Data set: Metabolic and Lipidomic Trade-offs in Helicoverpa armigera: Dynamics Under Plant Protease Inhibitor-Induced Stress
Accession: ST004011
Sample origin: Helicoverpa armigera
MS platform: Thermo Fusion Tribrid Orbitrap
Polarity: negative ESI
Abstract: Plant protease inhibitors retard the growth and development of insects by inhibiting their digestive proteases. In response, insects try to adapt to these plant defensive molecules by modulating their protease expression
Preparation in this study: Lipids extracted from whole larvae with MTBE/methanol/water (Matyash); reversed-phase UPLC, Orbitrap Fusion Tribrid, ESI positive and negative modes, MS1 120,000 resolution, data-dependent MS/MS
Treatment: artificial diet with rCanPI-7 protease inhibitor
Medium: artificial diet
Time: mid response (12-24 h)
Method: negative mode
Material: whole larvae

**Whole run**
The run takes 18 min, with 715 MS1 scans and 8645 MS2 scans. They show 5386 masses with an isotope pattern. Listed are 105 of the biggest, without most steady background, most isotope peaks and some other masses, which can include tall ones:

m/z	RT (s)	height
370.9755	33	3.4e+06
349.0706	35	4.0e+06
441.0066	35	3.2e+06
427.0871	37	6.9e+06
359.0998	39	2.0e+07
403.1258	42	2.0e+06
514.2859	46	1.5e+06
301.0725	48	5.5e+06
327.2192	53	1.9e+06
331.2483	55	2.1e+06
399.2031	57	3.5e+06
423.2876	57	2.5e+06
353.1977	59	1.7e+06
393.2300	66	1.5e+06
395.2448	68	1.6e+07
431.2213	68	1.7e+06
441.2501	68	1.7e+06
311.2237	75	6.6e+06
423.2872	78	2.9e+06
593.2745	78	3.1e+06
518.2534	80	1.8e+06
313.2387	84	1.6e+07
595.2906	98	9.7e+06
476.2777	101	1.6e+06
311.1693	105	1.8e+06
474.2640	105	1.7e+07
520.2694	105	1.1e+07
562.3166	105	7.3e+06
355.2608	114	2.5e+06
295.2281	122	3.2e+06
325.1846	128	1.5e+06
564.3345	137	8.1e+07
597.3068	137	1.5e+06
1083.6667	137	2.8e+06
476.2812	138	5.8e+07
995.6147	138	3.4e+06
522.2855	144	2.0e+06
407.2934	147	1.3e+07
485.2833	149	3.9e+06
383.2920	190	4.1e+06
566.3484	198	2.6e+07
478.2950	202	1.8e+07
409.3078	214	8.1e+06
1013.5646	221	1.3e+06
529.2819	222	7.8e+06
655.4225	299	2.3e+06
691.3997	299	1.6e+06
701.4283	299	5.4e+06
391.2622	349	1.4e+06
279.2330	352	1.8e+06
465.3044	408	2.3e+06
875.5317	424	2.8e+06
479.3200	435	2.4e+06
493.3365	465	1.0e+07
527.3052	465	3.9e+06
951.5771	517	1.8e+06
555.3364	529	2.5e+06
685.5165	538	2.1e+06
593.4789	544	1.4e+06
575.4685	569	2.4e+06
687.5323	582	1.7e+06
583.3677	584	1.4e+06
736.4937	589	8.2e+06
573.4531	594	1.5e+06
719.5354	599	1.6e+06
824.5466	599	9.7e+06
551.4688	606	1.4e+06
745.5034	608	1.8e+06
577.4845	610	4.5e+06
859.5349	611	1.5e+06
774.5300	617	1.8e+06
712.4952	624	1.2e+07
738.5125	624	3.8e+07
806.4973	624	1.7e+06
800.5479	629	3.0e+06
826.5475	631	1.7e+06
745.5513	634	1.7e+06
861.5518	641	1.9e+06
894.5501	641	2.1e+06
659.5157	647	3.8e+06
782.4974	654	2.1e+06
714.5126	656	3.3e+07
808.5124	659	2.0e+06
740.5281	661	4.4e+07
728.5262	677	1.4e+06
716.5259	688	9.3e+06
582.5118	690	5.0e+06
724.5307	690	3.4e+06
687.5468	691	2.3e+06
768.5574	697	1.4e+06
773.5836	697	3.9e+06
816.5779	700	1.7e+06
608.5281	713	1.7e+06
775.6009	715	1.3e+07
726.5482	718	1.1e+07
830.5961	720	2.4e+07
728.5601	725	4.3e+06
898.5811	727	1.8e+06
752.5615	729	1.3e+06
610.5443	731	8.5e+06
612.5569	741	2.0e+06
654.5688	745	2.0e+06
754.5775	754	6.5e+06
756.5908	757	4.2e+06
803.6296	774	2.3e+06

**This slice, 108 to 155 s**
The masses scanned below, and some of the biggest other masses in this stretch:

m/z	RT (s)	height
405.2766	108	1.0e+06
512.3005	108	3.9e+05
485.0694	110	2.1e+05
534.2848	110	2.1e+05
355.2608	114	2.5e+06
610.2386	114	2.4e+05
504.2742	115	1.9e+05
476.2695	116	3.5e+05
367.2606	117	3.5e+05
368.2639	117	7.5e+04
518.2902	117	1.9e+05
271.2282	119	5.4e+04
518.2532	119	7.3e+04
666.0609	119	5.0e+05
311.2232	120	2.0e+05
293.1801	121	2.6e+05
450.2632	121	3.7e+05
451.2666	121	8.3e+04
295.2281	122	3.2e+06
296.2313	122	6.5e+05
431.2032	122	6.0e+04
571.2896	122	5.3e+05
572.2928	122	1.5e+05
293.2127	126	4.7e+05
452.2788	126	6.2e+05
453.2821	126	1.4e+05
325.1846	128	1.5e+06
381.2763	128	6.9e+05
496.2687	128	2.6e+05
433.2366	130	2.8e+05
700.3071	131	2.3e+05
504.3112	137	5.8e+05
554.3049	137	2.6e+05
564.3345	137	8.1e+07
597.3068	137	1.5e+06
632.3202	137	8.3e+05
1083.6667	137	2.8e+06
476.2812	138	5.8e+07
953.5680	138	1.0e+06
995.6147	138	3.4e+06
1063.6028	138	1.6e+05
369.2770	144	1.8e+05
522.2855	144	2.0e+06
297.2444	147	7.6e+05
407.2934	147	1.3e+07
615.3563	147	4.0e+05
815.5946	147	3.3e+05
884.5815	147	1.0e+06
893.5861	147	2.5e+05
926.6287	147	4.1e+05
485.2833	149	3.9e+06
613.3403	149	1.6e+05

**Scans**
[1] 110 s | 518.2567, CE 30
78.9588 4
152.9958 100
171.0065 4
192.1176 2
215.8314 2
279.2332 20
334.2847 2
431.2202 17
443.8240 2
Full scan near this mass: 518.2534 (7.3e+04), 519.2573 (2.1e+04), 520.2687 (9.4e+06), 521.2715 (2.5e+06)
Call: Likely the lipid LPS 18:3 (C24H42NO9P, [M-H]-).

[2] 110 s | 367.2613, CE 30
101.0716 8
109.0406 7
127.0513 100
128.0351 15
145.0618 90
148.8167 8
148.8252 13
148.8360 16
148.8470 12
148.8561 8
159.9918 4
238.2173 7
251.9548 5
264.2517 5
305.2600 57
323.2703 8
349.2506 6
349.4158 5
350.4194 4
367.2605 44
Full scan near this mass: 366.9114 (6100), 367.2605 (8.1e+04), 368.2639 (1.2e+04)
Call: A weak lead: FA 15:1 amide of glutamine, C20H36N2O4, [M-H]-.

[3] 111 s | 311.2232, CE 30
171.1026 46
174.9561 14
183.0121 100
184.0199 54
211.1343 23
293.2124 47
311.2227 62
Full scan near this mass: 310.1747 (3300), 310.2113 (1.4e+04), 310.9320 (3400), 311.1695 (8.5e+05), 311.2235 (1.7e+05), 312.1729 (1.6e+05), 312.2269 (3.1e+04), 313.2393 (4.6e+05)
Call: The ion is C18H31O4-. May be an in-source fragment. The spectrum may be mixed.

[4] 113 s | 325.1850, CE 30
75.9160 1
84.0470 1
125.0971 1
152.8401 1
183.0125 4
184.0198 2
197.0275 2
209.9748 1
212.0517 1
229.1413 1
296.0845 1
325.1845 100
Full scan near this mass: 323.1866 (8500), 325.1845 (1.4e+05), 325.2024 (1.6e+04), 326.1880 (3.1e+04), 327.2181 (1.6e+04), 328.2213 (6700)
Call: [M-H]- of C18H30O3S; a weak lead is Dodecylbenzenesulfonic acid, CCCCCCCCCCCCc1ccc(S(=O)(=O)O)cc1 or something close to it.

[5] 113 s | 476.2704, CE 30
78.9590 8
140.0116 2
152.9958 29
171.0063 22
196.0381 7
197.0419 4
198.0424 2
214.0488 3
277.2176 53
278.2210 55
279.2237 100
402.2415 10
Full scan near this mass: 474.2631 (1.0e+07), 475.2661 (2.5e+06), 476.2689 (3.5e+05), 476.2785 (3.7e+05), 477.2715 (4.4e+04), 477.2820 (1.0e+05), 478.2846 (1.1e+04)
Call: Likely the lipid LPE 18:3 (C23H42NO7P, [M-H]-). The selected precursor is its M+2 isotope peak. The spectrum may be mixed.

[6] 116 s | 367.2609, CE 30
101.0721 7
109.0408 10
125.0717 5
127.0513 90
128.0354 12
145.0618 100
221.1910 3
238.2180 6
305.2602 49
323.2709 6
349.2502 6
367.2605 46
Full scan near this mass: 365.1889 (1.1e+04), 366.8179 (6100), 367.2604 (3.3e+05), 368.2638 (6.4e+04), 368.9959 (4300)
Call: A weak lead: FA 15:1 amide of glutamine, C20H36N2O4, [M-H]-.

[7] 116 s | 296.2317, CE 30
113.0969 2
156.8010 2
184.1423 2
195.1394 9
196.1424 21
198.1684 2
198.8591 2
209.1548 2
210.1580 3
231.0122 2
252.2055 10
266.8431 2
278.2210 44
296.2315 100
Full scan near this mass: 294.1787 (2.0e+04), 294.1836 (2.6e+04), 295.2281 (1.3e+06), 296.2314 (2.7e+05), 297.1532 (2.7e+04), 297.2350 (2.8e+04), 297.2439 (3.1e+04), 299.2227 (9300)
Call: The ion is C18H31O3-. The selected precursor is its M+1 isotope peak.

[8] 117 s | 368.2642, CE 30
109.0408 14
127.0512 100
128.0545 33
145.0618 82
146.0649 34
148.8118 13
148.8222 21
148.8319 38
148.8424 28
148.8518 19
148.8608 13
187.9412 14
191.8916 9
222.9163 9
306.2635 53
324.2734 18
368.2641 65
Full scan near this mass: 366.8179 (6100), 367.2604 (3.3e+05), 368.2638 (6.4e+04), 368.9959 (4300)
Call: The ion is C20H35N2O4-. The selected precursor is its M+1 isotope peak.

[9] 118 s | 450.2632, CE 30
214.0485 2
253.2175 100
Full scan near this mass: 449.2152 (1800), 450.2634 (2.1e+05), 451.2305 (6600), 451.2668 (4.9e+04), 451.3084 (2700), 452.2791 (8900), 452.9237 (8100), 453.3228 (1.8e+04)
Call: A weak lead: LPE 16:1, C21H42NO7P, [M-H]-.

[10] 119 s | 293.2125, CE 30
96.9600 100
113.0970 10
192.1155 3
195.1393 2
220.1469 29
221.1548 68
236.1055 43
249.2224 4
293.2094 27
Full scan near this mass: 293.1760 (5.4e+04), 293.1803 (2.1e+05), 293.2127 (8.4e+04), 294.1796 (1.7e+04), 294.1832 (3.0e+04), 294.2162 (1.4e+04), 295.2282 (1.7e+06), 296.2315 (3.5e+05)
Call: C18H29O3-; most likely C18H30O3 as [M-H]-. No structure assigned. The spectrum may be mixed.

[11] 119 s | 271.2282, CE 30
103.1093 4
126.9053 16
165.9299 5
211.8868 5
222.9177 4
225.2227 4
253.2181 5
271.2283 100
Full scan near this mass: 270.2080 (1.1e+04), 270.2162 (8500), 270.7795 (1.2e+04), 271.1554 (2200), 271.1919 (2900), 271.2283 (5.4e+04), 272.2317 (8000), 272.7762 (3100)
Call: The ion is C16H31O3-.

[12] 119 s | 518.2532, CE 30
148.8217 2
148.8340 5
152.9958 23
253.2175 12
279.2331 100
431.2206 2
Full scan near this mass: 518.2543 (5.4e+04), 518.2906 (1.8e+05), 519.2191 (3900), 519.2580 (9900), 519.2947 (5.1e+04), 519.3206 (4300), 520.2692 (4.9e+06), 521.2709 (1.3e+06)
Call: Likely the lipid LPS 18:3 (C24H42NO9P, [M-H]-). A better scan would help confirm this. The spectrum may be mixed.

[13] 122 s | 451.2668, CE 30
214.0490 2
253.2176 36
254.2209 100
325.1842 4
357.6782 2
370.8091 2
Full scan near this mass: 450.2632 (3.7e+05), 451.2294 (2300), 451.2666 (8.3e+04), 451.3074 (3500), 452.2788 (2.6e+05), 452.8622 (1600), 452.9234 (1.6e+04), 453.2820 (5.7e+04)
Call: The ion is C21H41NO7P-. The selected precursor is its M+1 isotope peak.

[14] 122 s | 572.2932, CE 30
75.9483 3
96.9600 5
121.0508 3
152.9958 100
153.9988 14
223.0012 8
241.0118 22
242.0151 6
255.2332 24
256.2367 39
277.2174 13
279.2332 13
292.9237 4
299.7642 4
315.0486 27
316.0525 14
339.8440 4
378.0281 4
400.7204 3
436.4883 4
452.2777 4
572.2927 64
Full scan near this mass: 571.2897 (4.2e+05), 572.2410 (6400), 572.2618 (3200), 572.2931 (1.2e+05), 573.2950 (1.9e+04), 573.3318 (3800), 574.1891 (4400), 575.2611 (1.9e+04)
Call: The ion is C25H48O12P-. Likely class: Glycerophospholipids. The selected precursor is its M+1 isotope peak.

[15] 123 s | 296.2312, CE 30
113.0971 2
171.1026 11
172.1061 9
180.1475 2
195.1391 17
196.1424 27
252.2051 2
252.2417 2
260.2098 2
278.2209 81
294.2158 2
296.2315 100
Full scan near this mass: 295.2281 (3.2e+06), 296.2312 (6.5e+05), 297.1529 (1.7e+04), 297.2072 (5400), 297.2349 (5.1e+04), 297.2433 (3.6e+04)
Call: The ion is C18H31O3-. The selected precursor is its M+1 isotope peak.

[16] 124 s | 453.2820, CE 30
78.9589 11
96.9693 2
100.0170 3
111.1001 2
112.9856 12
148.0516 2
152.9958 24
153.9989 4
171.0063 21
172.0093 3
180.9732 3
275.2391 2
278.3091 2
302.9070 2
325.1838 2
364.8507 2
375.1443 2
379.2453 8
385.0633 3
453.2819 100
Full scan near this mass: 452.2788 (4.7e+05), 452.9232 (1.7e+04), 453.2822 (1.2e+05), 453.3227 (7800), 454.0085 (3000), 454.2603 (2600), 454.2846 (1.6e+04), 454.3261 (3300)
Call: The ion is C21H43NO7P-. Likely class: Glycerophospholipids. The selected precursor is its M+1 isotope peak.

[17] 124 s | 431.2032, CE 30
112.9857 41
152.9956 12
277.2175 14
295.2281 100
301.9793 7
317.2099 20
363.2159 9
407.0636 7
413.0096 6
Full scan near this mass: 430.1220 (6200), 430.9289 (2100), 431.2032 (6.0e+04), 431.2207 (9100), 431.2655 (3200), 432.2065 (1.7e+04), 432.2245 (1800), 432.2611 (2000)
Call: Reads as magnesium adduct ion (MgC15H36N2O8Cl-).

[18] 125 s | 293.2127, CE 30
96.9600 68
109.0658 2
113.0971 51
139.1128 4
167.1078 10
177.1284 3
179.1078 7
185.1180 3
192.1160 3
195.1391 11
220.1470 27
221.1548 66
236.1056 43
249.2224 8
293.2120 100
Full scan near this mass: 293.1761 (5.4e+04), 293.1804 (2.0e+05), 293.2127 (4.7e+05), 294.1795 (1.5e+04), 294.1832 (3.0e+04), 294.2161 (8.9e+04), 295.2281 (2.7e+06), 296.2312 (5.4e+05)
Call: The ion is C18H29O3-. Likely class: Fatty Acyls.

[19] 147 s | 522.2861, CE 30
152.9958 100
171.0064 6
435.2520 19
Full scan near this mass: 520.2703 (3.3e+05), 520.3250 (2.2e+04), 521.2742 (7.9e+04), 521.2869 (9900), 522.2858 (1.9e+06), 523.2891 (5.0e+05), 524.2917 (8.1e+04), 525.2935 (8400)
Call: The ion is C24H45NO9P-. Likely class: Glycerophospholipids.

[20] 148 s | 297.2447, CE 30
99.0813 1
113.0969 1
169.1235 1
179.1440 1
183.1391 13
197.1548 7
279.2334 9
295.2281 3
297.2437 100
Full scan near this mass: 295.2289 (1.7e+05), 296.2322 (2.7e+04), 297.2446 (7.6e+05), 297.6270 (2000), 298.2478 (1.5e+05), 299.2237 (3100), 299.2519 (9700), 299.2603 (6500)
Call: The ion is C18H33O3-. Likely class: Fatty Acyls.

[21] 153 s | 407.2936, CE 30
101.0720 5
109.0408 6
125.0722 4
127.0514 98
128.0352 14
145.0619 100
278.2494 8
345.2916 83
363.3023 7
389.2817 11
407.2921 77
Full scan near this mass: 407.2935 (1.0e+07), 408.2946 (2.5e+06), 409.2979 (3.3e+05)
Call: C23H39N2O4-; most likely C23H40N2O4 as [M-H]-. No structure assigned. Likely class: Carboxylic acids and derivatives.

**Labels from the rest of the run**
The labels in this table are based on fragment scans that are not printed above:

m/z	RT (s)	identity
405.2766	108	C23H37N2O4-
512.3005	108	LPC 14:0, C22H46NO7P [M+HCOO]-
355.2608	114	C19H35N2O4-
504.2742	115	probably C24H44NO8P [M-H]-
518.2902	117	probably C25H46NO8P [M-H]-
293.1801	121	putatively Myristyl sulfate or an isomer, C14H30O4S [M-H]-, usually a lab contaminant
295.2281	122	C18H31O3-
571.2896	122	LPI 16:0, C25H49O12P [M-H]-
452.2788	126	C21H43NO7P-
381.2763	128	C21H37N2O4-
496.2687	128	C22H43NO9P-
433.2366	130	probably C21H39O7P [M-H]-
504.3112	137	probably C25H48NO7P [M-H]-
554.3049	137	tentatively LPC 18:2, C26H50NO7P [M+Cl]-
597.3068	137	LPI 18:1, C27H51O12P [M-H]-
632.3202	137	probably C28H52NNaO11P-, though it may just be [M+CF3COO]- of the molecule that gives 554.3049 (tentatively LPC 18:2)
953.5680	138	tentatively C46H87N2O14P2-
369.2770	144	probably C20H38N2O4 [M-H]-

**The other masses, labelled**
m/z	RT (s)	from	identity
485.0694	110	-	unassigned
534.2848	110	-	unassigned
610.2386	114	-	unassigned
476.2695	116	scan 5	perhaps an isotope peak of C23H41NO7P-
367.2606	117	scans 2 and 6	tentatively FA 15:1 amide of glutamine, C20H36N2O4 [M-H]-
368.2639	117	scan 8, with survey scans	probably an isotope peak of 367.2606
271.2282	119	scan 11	probably C16H31O3-
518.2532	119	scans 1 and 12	likely LPS 18:3, C24H42NO9P [M-H]-
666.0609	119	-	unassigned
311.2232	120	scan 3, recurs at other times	probably C18H31O4- (the spectrum may be mixed) (perhaps background, or a peak's tail)
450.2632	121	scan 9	tentatively LPE 16:1, C21H42NO7P [M-H]-
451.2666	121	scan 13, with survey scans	probably an isotope peak of 450.2632
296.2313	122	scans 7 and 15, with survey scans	probably an isotope peak of 295.2281
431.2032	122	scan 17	probably a magnesium adduct ion
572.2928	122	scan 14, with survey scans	probably an isotope peak of 571.2896
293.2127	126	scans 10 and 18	probably C18H30O3 [M-H]- (the spectrum may be mixed)
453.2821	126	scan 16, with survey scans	probably an isotope peak of 452.2788
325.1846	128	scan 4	tentatively Dodecylbenzenesulfonic acid or an isomer, C18H30O3S [M-H]-, usually a lab contaminant
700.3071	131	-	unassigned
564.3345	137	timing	probably [M+HCOO]- of the molecule that gives 554.3049 (tentatively LPC 18:2)
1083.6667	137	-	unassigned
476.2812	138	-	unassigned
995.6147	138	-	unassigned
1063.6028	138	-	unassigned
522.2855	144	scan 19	C24H45NO9P-
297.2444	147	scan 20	C18H33O3-
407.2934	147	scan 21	probably C23H40N2O4 [M-H]-
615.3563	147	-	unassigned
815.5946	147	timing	probably [2M-H]- of the molecule that gives 407.2934 (C23H40N2O4)
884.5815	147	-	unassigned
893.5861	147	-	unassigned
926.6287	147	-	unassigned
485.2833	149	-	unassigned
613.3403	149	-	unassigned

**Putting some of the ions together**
- At 137 s, 2 masses probably come from one molecule, tentatively LPC 18:2 (C26H50NO7P): 554.3049 [M+Cl]- and 564.3345 [M+HCOO]-.
- At 147 s, 2 masses probably come from one molecule, C23H40N2O4: 407.2934 [M-H]- and 815.5946 [2M-H]-.